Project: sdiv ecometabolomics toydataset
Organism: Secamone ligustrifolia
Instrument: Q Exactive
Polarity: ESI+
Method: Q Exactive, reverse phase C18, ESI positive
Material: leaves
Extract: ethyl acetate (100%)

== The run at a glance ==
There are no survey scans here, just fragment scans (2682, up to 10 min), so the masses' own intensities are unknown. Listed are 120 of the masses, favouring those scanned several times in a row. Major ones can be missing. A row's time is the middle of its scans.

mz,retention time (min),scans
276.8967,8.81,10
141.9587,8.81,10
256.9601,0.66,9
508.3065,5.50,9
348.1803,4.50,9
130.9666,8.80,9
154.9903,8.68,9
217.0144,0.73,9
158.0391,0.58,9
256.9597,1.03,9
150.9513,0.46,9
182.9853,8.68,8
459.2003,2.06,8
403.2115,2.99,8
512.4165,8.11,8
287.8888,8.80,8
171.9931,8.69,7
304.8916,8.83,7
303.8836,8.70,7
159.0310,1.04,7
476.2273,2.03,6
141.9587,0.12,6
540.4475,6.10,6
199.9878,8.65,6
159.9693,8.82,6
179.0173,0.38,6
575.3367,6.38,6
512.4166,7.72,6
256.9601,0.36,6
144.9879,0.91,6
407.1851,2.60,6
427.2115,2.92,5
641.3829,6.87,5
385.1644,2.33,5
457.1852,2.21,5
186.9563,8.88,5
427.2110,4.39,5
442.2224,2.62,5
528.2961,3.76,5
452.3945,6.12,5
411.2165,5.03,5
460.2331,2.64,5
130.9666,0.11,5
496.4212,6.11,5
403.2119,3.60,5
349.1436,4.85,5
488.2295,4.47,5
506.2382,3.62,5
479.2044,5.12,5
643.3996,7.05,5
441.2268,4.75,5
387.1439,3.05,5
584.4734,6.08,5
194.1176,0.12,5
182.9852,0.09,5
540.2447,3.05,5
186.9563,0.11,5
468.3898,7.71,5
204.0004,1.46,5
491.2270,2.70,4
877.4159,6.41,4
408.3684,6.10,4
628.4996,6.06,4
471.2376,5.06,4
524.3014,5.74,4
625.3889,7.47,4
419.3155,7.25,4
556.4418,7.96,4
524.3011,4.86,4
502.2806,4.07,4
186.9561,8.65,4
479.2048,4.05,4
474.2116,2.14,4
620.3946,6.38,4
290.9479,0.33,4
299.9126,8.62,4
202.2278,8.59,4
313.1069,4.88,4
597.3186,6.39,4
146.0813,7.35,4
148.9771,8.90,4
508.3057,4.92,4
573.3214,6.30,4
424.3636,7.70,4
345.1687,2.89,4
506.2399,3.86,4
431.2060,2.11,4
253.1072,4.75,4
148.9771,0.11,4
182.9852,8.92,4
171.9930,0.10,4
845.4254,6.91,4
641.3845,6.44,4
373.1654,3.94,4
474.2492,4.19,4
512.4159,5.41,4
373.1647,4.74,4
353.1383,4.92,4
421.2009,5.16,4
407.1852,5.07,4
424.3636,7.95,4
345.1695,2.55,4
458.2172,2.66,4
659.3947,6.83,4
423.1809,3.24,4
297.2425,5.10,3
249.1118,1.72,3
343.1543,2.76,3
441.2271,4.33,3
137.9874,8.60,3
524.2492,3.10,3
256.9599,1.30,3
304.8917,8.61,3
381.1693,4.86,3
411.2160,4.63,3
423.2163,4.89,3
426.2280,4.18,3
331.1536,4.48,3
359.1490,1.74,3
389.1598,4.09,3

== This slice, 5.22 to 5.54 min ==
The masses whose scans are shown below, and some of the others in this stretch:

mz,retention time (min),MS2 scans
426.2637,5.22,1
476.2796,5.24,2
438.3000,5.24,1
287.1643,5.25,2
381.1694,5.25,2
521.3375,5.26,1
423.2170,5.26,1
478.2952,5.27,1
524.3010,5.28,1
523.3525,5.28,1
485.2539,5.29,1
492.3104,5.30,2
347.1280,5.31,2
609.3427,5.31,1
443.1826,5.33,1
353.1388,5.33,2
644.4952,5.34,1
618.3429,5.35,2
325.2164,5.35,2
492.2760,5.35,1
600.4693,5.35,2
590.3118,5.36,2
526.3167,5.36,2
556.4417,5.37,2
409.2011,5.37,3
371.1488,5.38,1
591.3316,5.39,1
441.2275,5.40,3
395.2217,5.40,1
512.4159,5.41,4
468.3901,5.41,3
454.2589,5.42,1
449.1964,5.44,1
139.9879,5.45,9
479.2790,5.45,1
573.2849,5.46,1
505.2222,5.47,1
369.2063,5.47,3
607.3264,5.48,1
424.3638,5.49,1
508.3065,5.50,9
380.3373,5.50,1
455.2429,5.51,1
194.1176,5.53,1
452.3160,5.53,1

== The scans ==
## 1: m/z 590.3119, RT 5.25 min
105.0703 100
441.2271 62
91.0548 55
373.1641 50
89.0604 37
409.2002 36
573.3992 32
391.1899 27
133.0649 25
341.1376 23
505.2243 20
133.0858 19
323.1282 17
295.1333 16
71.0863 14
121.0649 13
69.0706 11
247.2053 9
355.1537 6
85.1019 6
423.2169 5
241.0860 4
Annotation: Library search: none. No confident formula. By mass alone: 105.0703 C8H9+, 91.0548 C7H7+, 89.0604 C4H9O2+, 85.1019 C6H13+, 71.0863 C5H11+, 69.0706 C5H9+.

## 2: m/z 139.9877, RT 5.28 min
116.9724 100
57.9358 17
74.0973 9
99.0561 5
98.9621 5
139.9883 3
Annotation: Reads as inorganic or metal-containing ion. A better scan would help confirm this.

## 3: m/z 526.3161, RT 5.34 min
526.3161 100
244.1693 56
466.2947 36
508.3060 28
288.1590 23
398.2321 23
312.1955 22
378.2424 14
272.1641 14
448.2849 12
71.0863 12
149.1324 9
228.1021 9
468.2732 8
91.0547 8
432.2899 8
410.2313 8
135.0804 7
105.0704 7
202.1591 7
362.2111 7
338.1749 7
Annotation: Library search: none. No confident formula. By mass alone: 149.1324 C11H17+, 105.0704 C8H9+, 91.0547 C7H7+, 71.0863 C5H11+.

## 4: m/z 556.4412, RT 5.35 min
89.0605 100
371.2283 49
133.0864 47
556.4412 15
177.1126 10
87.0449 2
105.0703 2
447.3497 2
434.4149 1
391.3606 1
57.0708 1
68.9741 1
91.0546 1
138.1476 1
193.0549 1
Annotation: Likely formula C28H58O9 ([M+NH4]+, ion C28H62NO9+). Class: Organooxygen compounds.
Possible structures for C28H58O9 [M+NH4]+ (probability): Octaethylene glycol monododecyl ether, CCCCCCCCCCCCOCCOCCOCCOCCOCCOCCOCCOCCO (0.54); other (0.46)
Annotated peaks: 556.4412: C28H62NO9+ precursor; 371.2283: C16H35O9+; 177.1126: C8H17O4+; 133.0864: C6H13O3+; 89.0605: C4H9O2+

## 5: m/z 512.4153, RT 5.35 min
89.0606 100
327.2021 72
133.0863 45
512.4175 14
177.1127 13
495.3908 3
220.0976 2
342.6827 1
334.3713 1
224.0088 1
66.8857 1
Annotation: Likely formula C26H54O8 ([M+NH4]+, ion C26H58NO8+). Class: Organooxygen compounds.
Annotated peaks: 512.4175: C26H58NO8+ precursor; 327.2021: C14H31O8+; 177.1127: C8H17O4+; 133.0863: C6H13O3+; 89.0606: C4H9O2+

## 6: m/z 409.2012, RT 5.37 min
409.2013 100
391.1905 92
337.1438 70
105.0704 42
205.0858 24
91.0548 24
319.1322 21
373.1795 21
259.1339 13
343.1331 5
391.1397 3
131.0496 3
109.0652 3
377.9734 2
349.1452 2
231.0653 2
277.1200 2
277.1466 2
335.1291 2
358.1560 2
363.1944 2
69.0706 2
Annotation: Likely formula C25H28O5 ([M+H]+, ion C25H29O5+).
Annotated peaks: 409.2013: C25H29O5+ precursor; 391.1905: C25H27O4+ (loss of H2O); 343.1331: C23H19O3+; 337.1438: C21H21O4+ (loss of C4H8O); 259.1339: C16H19O3+; 205.0858: C12H13O3+; 105.0704: C8H9+; 91.0548: C7H7+

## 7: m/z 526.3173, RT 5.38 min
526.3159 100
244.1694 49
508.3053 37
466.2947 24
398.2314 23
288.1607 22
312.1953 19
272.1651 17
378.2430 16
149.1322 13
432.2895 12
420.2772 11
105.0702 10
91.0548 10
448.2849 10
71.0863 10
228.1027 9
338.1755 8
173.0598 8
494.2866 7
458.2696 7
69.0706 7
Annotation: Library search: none. No confident formula. By mass alone: 105.0702 C8H9+, 91.0548 C7H7+, 71.0863 C5H11+, 69.0706 C5H9+.

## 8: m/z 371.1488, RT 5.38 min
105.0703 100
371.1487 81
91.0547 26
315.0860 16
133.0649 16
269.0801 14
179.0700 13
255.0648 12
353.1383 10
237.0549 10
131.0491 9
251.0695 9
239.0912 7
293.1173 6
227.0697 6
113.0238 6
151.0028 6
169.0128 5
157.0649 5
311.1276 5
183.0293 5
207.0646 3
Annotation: Tentative composition C21H23O6+.
Annotated peaks: 371.1487: C21H23O6+ precursor; 353.1383: C21H21O5+ (loss of H2O); 293.1173: C19H17O3+ (loss of C2H6O3); 237.0549: C15H9O3+; 183.0293: C8H7O5+; 179.0700: C10H11O3+; 169.0128: C7H5O5+; 157.0649: C11H9O+; 133.0649: C9H9O+; 131.0491: C9H7O+; 113.0238: C5H5O3+; 105.0703: C8H9+; 91.0547: C7H7+

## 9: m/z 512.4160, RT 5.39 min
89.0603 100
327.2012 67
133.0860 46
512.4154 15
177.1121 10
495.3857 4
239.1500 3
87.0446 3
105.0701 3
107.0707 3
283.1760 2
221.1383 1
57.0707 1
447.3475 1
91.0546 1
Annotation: Likely formula C26H54O8 ([M+NH4]+, ion C26H58NO8+). Class: Organooxygen compounds.
Annotated peaks: 512.4154: C26H58NO8+ precursor; 177.1121: C8H17O4+; 133.0860: C6H13O3+; 89.0603: C4H9O2+

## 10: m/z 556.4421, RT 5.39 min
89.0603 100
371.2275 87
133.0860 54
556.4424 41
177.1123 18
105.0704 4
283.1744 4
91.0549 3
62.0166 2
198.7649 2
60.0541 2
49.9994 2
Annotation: Likely formula C28H58O9 ([M+NH4]+, ion C28H62NO9+). Class: Organooxygen compounds.
Possible structures for C28H58O9 [M+NH4]+ (probability): Octaethylene glycol monododecyl ether, CCCCCCCCCCCCOCCOCCOCCOCCOCCOCCOCCOCCO (0.54); other (0.46)
Annotated peaks: 556.4424: C28H62NO9+ precursor; 371.2275: C16H35O9+; 177.1123: C8H17O4+; 133.0860: C6H13O3+; 89.0603: C4H9O2+

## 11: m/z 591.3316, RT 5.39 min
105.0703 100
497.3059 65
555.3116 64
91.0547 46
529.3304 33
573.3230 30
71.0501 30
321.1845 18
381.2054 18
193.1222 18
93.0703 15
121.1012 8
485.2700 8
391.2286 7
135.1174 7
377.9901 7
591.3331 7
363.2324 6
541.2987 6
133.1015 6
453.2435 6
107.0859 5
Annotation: Tentative composition C36H47O7+.
Annotated peaks: 591.3331: C36H47O7+ precursor; 573.3230: C36H45O6+ (loss of H2O); 555.3116: C36H43O5+ (loss of 2 H2O); 541.2987: C35H41O5+; 497.3059: C34H41O3+ (loss of C2H6O4); 485.2700: C32H37O4+; 391.2286: C26H31O3+; 363.2324: C25H31O2+; 193.1222: C12H17O2+; 135.1174: C10H15+; 133.1015: C10H13+; 121.1012: C9H13+; 107.0859: C8H11+; 105.0703: C8H9+; 93.0703: C7H9+; 91.0547: C7H7+; 71.0501: C4H7O+

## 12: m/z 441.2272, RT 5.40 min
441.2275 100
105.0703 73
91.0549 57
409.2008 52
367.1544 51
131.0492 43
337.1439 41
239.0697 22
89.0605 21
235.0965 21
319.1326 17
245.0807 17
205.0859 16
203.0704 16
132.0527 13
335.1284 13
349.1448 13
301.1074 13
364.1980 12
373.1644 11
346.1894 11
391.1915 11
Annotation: Likely formula C26H32O6 ([M+H]+, ion C26H33O6+).
Annotated peaks: 441.2275: C26H33O6+ precursor; 391.1915: C25H27O4+; 367.1544: C22H23O5+ (loss of C4H10O); 337.1439: C21H21O4+; 301.1074: C17H17O5+; 235.0965: C13H15O4+; 205.0859: C12H13O3+; 203.0704: C12H11O3+; 131.0492: C9H7O+; 105.0703: C8H9+; 91.0549: C7H7+

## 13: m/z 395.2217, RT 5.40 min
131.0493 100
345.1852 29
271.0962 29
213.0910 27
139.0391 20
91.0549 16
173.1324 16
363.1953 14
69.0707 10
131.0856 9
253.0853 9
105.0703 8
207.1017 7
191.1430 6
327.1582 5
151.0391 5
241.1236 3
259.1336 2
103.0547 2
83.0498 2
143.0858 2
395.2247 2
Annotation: Tentative composition C25H31O4+.
Possible structures (probability): COC1C(OC(=O)C=Cc2ccccc2)CCC2(CO2)C1C1(C)OC1CC=C(C)C as [M+H-H2O]+ (0.20); Linderatin, CC1=CC(c2c(O)cc(O)c(C(=O)CCc3ccccc3)c2O)C(C(C)C)CC1 as [M+H]+ (0.07); CC(C)=CCCC(C)=CCc1c(O)cc(CCc2ccccc2)c(C(=O)O)c1O as [M+H]+ (0.04); other (0.69)
Annotated peaks: 395.2247: C25H31O4+ precursor; 345.1852: C24H25O2+; 213.0910: C14H13O2+; 207.1017: C12H15O3+; 191.1430: C13H19O+; 173.1324: C13H17+; 151.0391: C8H7O3+; 139.0391: C7H7O3+; 131.0856: C10H11+; 131.0493: C9H7O+; 105.0703: C8H9+; 91.0549: C7H7+; 69.0707: C5H9+

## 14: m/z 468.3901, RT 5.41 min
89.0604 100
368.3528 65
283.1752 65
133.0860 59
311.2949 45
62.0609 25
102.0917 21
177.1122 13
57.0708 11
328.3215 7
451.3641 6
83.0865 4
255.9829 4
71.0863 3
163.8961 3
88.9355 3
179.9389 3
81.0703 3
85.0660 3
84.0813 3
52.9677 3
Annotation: Ion formula C24H54NO7+; adduct and structure open. Class: Organooxygen compounds.
Annotated peaks: 451.3641: C24H51O7+ (loss of NH3); 368.3528: C23H46NO2+; 283.1752: C12H27O7+; 57.0708: C4H9+

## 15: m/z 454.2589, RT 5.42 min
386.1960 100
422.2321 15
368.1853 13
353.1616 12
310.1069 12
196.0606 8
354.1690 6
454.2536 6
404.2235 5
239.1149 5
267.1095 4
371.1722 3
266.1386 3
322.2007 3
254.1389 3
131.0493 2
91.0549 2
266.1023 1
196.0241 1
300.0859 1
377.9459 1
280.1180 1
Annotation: Tentative composition C27H36NO5+.

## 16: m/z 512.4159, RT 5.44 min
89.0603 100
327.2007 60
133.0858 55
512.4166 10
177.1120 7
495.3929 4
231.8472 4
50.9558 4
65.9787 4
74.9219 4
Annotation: Likely formula C26H54O8 ([M+NH4]+, ion C26H58NO8+). Class: Organooxygen compounds.
Annotated peaks: 512.4166: C26H58NO8+ precursor; 495.3929: C26H55O8+ (loss of NH3); 177.1120: C8H17O4+; 133.0858: C6H13O3+; 89.0603: C4H9O2+

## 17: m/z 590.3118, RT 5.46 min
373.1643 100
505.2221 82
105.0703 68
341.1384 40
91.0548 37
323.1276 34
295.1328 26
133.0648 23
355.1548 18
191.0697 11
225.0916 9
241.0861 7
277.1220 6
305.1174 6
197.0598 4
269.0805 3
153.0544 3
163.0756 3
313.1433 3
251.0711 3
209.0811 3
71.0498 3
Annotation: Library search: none. No confident formula. By mass alone: 105.0703 C8H9+, 91.0548 C7H7+.

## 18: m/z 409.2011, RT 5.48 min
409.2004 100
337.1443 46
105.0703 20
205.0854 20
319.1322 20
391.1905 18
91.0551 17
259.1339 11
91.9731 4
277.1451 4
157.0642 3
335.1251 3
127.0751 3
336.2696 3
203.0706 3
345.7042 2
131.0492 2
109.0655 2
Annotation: Likely formula C25H28O5 ([M+H]+, ion C25H29O5+).
Annotated peaks: 409.2004: C25H29O5+ precursor; 391.1905: C25H27O4+ (loss of H2O); 337.1443: C21H21O4+ (loss of C4H8O); 277.1451: C16H21O4+; 259.1339: C16H19O3+; 203.0706: C12H11O3+; 131.0492: C9H7O+; 127.0751: C7H11O2+; 109.0655: C7H9O+; 105.0703: C8H9+; 91.0551: C7H7+

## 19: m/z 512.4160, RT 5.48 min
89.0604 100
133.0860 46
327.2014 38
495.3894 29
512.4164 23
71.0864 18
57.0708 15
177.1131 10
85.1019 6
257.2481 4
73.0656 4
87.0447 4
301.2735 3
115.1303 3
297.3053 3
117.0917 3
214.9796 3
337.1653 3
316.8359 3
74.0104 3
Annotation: Level 3: related to the [M+NH4]+ ion of Polidocanol, CCCCCCCCCCCCOCCOCCOCCOCCOCCOCCOCCOCCOCCO, with -C4H8O2 (-88.0524 Da). Ion C26H58NO8+, neutral C26H54O8. The link is tentative.
Annotated peaks: 512.4164: C26H58NO8+ precursor; 495.3894: C26H55O8+ (loss of NH3); 327.2014: C14H31O8+; 257.2481: C16H33O2+; 177.1131: C8H17O4+; 133.0860: C6H13O3+; 117.0917: C6H13O2+; 89.0604: C4H9O2+; 87.0447: C4H7O2+; 85.1019: C6H13+; 73.0656: C4H9O+; 71.0864: C5H11+; 57.0708: C4H9+

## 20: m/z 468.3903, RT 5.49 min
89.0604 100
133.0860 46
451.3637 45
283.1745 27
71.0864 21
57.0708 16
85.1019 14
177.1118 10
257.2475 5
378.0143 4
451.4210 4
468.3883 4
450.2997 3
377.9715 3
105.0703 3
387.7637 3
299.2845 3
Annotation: Tentatively Hexaethylene glycol monododecyl ether, CCCCCCCCCCCCOCCOCCOCCOCCOCCOCCO or a related isomer (C24H50O7, [M+NH4]+). Class: Organooxygen compounds.
Annotated peaks: 468.3883: C24H54NO7+ precursor; 451.3637: C24H51O7+ (loss of NH3); 257.2475: C16H33O2+; 85.1019: C6H13+; 71.0864: C5H11+; 57.0708: C4H9+

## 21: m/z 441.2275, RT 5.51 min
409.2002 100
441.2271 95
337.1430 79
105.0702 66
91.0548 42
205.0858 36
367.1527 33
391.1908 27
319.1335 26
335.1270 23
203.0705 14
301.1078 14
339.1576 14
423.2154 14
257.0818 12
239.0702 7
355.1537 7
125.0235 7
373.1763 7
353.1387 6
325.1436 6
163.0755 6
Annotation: Likely formula C26H32O6 ([M+H]+, ion C26H33O6+).

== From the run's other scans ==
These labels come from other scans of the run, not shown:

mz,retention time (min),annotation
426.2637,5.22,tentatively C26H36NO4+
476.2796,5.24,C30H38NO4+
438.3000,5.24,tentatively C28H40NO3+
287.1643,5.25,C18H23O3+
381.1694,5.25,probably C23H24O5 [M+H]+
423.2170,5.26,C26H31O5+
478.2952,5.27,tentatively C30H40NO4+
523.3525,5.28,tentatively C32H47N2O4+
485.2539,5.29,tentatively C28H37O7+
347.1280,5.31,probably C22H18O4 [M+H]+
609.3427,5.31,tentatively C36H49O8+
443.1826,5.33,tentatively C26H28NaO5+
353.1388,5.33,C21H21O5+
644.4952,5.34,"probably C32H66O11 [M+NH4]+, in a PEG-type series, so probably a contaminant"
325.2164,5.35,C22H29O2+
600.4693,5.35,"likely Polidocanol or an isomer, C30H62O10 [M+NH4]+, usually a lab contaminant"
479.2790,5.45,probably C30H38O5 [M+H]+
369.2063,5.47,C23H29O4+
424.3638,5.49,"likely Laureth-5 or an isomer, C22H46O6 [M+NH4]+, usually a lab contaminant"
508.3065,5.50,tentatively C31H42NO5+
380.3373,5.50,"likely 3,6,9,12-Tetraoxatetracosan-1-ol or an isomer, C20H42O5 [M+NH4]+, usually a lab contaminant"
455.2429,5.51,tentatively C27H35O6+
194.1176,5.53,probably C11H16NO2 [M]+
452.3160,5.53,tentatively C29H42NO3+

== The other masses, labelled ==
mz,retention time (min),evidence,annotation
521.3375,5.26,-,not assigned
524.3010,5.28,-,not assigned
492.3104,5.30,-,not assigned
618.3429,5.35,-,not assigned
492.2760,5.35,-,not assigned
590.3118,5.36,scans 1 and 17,not assigned
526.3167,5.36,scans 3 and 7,not assigned
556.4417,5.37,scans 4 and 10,"probably C28H58O9 [M+NH4]+, in a PEG-type series, so probably a contaminant"
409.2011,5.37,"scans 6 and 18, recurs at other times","probably C25H28O5 [M+H]+ (perhaps background, or a peak's tail)"
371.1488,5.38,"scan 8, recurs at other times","tentatively C21H23O6+ (perhaps background, or a peak's tail)"
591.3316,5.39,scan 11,tentatively C36H47O7+
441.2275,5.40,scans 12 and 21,probably C26H32O6 [M+H]+
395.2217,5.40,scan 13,tentatively C25H31O4+
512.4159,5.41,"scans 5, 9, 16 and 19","probably C26H54O8 [M+NH4]+, in a PEG-type series, so probably a contaminant"
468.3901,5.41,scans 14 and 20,"tentatively Hexaethylene glycol monododecyl ether or an isomer, C24H50O7 [M+NH4]+, usually a lab contaminant"
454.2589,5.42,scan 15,tentatively C27H36NO5+
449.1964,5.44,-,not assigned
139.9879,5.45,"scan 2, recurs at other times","probably an inorganic or metal-containing ion (perhaps background, or a peak's tail)"
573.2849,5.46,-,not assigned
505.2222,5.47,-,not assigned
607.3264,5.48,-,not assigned